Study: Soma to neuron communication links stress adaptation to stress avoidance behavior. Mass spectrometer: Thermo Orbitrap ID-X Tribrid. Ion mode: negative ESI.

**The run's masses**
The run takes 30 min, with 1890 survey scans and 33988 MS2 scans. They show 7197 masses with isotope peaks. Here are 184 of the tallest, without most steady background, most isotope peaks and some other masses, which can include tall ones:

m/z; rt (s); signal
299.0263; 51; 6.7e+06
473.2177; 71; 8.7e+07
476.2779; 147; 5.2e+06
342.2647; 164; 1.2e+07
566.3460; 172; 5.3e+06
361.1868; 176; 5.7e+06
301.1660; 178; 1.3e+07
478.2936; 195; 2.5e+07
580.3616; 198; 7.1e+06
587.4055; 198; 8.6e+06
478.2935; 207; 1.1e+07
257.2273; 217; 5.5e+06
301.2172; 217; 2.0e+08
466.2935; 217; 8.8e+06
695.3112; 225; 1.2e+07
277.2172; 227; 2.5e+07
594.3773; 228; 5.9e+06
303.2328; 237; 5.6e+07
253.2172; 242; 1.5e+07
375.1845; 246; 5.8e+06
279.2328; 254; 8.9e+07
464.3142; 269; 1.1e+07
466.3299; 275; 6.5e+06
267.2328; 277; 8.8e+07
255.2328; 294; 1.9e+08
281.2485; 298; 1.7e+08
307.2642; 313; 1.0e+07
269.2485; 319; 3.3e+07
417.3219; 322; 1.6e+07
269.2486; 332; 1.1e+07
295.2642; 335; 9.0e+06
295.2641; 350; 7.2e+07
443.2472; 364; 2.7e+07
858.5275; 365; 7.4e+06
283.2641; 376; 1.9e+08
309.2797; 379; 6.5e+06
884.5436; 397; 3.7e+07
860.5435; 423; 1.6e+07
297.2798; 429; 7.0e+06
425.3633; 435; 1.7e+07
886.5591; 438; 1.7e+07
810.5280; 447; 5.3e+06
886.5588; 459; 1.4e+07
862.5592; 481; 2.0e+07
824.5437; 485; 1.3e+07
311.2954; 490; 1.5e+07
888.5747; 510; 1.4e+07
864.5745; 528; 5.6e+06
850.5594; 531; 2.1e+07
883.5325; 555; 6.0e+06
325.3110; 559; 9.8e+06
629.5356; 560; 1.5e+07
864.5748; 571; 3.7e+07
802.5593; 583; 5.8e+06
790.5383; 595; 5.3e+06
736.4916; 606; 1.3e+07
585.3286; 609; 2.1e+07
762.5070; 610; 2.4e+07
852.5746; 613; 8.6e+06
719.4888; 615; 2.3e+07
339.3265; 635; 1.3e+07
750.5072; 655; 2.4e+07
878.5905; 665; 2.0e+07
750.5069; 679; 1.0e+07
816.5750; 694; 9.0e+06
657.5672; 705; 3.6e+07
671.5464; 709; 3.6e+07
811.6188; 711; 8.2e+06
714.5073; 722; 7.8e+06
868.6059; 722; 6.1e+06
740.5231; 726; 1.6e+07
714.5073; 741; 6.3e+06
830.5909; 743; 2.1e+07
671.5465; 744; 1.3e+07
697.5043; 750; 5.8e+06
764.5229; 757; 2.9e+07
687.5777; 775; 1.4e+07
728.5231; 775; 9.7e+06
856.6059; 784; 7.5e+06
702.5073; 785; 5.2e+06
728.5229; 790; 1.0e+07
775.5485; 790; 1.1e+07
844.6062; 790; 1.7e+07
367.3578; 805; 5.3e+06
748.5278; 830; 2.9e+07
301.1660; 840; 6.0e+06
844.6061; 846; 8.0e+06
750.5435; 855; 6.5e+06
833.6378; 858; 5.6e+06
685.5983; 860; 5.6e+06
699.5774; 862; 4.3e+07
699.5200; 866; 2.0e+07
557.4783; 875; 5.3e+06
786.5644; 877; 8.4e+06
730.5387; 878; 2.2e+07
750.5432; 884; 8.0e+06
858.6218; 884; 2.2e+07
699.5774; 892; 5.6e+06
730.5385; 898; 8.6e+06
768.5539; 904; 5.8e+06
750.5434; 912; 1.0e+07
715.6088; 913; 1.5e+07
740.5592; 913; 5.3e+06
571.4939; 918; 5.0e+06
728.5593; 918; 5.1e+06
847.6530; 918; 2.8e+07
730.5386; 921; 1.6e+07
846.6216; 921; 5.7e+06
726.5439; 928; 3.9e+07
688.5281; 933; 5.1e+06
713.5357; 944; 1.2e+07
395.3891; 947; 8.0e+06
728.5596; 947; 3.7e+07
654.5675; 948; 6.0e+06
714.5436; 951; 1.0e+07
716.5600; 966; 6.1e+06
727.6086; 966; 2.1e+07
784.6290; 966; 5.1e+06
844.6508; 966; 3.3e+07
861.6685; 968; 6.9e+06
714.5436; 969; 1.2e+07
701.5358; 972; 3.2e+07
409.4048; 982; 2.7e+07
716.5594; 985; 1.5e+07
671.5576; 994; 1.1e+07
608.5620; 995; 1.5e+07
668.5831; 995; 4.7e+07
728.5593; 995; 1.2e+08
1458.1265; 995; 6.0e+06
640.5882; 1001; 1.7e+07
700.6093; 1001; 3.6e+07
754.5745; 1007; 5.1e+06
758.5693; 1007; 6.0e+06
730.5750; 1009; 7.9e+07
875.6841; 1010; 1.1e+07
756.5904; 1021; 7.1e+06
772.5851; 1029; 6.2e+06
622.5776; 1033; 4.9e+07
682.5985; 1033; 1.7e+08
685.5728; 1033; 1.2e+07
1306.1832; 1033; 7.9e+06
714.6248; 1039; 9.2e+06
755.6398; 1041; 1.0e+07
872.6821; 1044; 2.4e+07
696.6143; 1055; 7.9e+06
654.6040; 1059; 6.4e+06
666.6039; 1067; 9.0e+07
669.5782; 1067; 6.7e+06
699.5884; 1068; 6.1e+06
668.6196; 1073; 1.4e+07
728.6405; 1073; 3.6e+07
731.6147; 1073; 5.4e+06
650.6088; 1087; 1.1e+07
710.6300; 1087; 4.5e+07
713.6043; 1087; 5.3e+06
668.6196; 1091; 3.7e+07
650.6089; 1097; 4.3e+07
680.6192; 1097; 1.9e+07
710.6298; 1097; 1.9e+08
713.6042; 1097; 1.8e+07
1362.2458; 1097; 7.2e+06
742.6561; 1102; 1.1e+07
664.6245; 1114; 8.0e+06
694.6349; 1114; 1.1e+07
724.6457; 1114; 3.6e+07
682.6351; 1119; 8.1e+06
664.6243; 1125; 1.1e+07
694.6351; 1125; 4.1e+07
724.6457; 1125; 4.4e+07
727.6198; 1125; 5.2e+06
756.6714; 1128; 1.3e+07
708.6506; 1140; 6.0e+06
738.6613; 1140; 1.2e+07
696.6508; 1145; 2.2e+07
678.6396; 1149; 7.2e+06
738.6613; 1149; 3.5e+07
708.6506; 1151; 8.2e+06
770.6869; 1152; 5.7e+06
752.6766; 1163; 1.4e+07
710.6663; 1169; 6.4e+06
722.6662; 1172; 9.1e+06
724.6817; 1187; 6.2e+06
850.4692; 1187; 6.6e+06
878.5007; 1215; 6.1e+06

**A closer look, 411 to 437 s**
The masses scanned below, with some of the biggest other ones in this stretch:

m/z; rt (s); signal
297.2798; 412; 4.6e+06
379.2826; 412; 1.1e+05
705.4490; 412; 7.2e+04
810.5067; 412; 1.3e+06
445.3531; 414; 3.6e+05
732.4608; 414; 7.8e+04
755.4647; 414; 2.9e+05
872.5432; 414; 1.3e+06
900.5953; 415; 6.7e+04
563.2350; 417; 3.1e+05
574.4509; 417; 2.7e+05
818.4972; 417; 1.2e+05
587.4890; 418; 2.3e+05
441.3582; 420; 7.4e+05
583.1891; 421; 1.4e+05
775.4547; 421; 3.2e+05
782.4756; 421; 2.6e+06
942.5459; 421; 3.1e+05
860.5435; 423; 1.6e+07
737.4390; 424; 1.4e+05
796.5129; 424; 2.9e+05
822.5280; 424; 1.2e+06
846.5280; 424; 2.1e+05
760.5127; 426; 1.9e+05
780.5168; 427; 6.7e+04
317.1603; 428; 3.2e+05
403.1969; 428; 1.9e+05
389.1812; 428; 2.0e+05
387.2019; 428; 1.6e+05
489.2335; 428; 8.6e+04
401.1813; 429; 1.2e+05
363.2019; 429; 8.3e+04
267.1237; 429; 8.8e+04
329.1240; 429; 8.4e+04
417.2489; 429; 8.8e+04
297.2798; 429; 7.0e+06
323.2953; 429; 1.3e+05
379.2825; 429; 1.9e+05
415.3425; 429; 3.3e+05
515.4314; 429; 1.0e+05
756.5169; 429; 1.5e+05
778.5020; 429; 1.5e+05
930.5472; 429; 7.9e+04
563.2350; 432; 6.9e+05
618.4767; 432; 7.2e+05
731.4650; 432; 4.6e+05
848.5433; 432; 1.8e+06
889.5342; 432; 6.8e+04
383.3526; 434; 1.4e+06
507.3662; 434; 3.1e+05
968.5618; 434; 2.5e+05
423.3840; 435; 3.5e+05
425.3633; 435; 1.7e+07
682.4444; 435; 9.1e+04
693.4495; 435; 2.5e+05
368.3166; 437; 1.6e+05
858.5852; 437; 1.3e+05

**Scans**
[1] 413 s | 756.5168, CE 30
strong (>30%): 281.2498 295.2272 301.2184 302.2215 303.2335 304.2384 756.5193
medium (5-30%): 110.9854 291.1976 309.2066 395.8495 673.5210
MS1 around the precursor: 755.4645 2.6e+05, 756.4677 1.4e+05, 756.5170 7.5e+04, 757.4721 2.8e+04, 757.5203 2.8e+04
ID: Likely the lipid PE 36:3;O (C41H76NO9P, [M-H]-). Estimated probability 0.75. The spectrum may be mixed.
Peak formulas, by exact mass:
- 110.9854 CH4O4P-
- 295.2272 C18H31O3-
- 303.2335 C20H31O2-
- 309.2066 C18H29O4-
- 756.5193 C41H75NO9P- precursor

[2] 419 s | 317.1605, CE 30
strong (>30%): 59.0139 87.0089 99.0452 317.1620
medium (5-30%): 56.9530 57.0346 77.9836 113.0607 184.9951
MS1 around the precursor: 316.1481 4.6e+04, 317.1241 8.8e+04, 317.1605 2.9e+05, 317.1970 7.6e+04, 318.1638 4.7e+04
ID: Composition C15H25O7-; not identified further. Estimated probability 0.92.
Peak formulas, by exact mass:
- 57.0346 C3H5O-
- 59.0139 C2H3O2-
- 87.0089 C3H3O3-
- 99.0452 C5H7O2-
- 113.0607 C6H9O2-
- 317.1620 C15H25O7- precursor

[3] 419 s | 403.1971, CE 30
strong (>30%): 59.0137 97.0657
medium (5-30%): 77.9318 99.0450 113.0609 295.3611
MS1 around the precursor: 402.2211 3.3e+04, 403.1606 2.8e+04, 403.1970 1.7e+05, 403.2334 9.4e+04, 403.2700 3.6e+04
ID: Composition C19H31O9-; not identified further. Estimated probability 0.99.
Peak formulas, by exact mass:
- 59.0137 C2H3O2-
- 97.0657 C6H9O-
- 99.0450 C5H7O2-
- 113.0609 C6H9O2-

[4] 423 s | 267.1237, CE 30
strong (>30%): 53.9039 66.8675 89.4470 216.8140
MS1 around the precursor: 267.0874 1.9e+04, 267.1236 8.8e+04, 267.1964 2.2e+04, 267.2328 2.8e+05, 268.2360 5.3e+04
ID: Tentative composition C14H19O5-. This ion alone may not settle the call. The spectrum may be mixed.

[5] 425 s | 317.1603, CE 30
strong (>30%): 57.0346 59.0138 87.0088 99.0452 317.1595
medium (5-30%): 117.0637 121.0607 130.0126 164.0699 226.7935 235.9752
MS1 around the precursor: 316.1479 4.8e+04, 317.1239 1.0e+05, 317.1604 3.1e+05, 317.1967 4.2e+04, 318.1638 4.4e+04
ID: Tentative composition C15H25O7-. Estimated probability 0.84.
Peak formulas, by exact mass:
- 57.0346 C3H5O-
- 59.0138 C2H3O2-
- 87.0088 C3H3O3-
- 99.0452 C5H7O2-
- 317.1595 C15H25O7- precursor

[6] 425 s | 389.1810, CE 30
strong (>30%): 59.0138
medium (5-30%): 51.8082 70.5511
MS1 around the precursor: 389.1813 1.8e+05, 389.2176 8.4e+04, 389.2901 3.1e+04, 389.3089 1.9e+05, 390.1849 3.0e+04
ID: Composition C18H29O9-; not identified further. This scan alone may not settle the call. Estimated probability 0.96. The spectrum may be mixed.
Peak formulas, by exact mass:
- 59.0138 C2H3O2-

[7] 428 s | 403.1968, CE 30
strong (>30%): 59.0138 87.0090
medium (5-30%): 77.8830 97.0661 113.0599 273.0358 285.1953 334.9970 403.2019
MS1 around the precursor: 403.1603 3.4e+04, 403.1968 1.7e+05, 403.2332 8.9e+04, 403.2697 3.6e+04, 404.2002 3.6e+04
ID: Composition C19H31O9-; not identified further. This scan alone may not settle the call. Estimated probability 0.91. The spectrum may be mixed.
Peak formulas, by exact mass:
- 59.0138 C2H3O2-
- 87.0090 C3H3O3-
- 97.0661 C6H9O-
- 113.0599 C6H9O2-
- 403.2019 C19H31O9- precursor

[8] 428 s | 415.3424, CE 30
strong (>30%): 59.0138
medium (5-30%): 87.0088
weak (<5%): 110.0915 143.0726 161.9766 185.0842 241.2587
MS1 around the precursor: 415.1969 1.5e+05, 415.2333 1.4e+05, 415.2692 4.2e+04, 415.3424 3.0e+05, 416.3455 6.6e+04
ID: Tentative composition C24H47O5-. This scan alone may not settle the call. Estimated probability 0.89. The spectrum may be mixed.
Peak formulas, by exact mass:
- 59.0138 C2H3O2-
- 87.0088 C3H3O3-

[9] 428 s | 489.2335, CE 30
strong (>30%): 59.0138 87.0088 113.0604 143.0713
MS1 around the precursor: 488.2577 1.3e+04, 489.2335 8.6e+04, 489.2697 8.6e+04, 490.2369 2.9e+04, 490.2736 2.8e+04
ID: Tentative composition C23H37O11-. This scan alone may not settle the call. Estimated probability 0.71. The spectrum may be mixed.
Peak formulas, by exact mass:
- 59.0138 C2H3O2-
- 87.0088 C3H3O3-
- 113.0604 C6H9O2-
- 143.0713 C7H11O3-

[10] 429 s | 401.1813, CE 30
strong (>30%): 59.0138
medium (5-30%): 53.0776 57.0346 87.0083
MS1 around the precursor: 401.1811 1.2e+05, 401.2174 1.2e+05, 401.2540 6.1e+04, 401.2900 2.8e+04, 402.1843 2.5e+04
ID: Composition C19H29O9-; not identified further. Estimated probability 0.99.
Peak formulas, by exact mass:
- 57.0346 C3H5O-
- 59.0138 C2H3O2-
- 87.0083 C3H3O3-

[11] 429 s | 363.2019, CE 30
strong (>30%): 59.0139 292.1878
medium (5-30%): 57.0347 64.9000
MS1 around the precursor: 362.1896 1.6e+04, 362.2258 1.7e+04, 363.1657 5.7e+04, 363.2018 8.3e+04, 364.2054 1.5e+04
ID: Composition C17H31O8-; not identified further. Estimated probability 0.97.
Peak formulas, by exact mass:
- 57.0347 C3H5O-
- 59.0139 C2H3O2-

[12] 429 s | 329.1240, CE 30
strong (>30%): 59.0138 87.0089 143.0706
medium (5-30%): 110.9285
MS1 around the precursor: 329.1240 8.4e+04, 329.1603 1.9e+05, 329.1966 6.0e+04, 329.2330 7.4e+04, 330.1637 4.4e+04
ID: Composition C15H21O8-; not identified further. This scan alone may not settle the call. Estimated probability 0.91. The spectrum may be mixed.
Peak formulas, by exact mass:
- 59.0138 C2H3O2-
- 87.0089 C3H3O3-
- 143.0706 C7H11O3-

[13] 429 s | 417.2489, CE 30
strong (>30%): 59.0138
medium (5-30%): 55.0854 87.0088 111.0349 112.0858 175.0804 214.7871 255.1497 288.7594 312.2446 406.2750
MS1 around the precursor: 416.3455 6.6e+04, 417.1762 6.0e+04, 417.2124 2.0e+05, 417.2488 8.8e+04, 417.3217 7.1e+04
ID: Composition C21H37O8-; not identified further. This scan alone may not settle the call. Estimated probability 0.97. The spectrum may be mixed.
Peak formulas, by exact mass:
- 59.0138 C2H3O2-
- 87.0088 C3H3O3-

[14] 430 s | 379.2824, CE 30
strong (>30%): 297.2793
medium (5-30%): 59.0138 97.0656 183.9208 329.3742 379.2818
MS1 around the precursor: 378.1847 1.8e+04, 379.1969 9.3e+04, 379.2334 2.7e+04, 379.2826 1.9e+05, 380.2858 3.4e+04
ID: No confident match or formula.

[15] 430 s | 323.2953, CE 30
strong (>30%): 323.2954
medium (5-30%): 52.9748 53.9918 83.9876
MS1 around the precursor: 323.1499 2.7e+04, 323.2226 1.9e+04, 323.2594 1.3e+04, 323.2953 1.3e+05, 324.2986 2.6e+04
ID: Tentative composition C21H39O2-. This ion alone may not settle the call.

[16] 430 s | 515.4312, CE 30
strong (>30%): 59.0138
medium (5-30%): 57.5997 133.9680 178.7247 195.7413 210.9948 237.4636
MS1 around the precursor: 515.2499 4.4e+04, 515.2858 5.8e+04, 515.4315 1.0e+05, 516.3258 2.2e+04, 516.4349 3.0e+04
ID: Tentative composition C30H59O6-. Much of the strong signal is not assigned to this ion. The spectrum may be mixed.

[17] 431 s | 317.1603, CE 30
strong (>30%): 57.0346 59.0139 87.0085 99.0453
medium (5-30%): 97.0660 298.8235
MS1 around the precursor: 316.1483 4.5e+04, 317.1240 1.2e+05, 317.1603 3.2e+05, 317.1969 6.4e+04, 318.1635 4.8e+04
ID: Composition C15H25O7-; not identified further. Estimated probability 0.92.
Peak formulas, by exact mass:
- 57.0346 C3H5O-
- 59.0139 C2H3O2-
- 87.0085 C3H3O3-
- 97.0660 C6H9O-
- 99.0453 C5H7O2-

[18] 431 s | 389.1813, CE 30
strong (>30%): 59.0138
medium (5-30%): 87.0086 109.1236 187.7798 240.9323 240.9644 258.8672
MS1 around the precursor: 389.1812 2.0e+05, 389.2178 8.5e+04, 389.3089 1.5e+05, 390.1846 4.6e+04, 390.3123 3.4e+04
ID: Tentative composition C18H29O9-. Estimated probability 0.85. The spectrum may be mixed.
Peak formulas, by exact mass:
- 59.0138 C2H3O2-
- 87.0086 C3H3O3-

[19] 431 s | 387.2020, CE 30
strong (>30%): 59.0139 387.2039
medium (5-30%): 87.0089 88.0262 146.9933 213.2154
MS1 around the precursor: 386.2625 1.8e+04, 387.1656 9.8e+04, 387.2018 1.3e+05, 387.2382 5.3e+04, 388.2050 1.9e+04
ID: Composition C19H31O8-; not identified further. Estimated probability 0.92.
Peak formulas, by exact mass:
- 59.0139 C2H3O2-
- 87.0089 C3H3O3-
- 146.9933 C4H3O6-
- 387.2039 C19H31O8- precursor

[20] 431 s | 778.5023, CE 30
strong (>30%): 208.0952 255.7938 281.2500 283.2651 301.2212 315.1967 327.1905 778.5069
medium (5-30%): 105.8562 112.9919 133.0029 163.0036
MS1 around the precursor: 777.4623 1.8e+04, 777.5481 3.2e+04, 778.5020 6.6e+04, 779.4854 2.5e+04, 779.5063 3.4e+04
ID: A weak lead: PE 38:6;O, C43H74NO9P, [M-H]-.

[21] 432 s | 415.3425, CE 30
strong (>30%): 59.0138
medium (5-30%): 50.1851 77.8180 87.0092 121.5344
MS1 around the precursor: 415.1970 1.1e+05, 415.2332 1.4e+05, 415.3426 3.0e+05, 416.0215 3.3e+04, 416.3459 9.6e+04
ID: Tentative composition C24H47O5-. This scan alone may not settle the call. Estimated probability 0.89. The spectrum may be mixed.
Peak formulas, by exact mass:
- 59.0138 C2H3O2-
- 87.0092 C3H3O3-

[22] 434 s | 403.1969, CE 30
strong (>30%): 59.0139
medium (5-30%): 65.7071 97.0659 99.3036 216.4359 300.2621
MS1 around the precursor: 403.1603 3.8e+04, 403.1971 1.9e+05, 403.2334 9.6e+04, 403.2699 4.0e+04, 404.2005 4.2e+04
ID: Composition C19H31O9-; not identified further. This scan alone may not settle the call. Estimated probability 0.98. The spectrum may be mixed.
Peak formulas, by exact mass:
- 59.0139 C2H3O2-
- 97.0659 C6H9O-

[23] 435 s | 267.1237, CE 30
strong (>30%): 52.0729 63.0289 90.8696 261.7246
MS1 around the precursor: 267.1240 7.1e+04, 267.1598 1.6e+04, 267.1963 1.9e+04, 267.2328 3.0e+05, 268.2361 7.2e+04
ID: Tentative composition C14H19O5-. This ion alone may not settle the call. The spectrum may be mixed.

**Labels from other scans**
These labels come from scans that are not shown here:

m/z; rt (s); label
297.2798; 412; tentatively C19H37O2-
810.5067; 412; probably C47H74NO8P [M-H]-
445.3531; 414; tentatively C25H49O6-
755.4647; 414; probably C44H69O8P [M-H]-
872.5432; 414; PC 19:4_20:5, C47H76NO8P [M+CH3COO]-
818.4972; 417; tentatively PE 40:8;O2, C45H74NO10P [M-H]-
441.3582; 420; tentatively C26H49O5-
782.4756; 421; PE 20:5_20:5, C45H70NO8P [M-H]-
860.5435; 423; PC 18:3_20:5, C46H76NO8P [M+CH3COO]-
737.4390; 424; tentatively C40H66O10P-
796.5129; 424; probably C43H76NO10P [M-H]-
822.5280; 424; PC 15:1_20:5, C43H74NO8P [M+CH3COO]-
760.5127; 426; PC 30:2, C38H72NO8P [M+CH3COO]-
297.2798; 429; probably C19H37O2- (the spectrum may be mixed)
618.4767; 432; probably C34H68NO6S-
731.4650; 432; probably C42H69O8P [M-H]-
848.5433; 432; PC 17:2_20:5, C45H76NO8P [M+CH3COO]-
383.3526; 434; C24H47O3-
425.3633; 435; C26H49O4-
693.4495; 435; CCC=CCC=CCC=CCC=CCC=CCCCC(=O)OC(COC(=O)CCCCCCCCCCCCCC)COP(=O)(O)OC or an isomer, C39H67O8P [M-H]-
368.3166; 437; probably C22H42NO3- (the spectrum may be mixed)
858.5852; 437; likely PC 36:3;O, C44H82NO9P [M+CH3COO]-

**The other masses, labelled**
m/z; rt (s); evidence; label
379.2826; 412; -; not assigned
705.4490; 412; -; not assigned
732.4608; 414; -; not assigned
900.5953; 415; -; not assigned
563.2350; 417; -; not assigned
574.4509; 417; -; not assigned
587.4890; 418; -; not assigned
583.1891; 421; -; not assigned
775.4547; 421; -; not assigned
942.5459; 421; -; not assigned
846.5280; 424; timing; probably [M+HCOO]- of the molecule that gives 860.5435 (PC 18:3_20:5)
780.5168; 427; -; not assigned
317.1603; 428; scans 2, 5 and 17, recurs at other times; C15H25O7- (perhaps background, or a peak's tail)
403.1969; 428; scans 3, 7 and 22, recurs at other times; C19H31O9- (perhaps background, or a peak's tail)
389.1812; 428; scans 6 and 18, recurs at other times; probably C18H29O9- (the spectrum may be mixed) (perhaps background, or a peak's tail)
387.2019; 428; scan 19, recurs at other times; C19H31O8- (perhaps background, or a peak's tail)
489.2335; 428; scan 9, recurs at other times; tentatively C23H37O11- (the spectrum may be mixed) (perhaps background, or a peak's tail)
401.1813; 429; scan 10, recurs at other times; C19H29O9- (perhaps background, or a peak's tail)
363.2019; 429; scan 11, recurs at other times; C17H31O8- (perhaps background, or a peak's tail)
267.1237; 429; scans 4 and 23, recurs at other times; tentatively C14H19O5- (the spectrum may be mixed) (perhaps background, or a peak's tail)
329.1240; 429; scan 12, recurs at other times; probably C15H21O8- (the spectrum may be mixed) (perhaps background, or a peak's tail)
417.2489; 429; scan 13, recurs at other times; probably C21H37O8- (the spectrum may be mixed) (perhaps background, or a peak's tail)
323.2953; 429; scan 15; tentatively C21H39O2-
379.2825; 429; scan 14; not assigned
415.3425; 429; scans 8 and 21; tentatively C24H47O5- (the spectrum may be mixed)
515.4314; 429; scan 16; tentatively C30H59O6- (the spectrum may be mixed)
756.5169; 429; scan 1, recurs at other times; likely PE 36:3;O, C41H76NO9P [M-H]- (the spectrum may be mixed) (perhaps background, or a peak's tail)
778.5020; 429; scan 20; tentatively PE 38:6;O, C43H74NO9P [M-H]-
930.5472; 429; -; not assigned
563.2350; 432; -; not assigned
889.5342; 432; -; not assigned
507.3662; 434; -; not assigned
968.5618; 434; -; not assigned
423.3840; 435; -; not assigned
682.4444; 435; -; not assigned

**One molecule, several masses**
- At 423 s, 2 masses probably come from one molecule, PC 18:3_20:5 (C46H76NO8P): 860.5435 [M+CH3COO]- and 846.5280 [M+HCOO]-.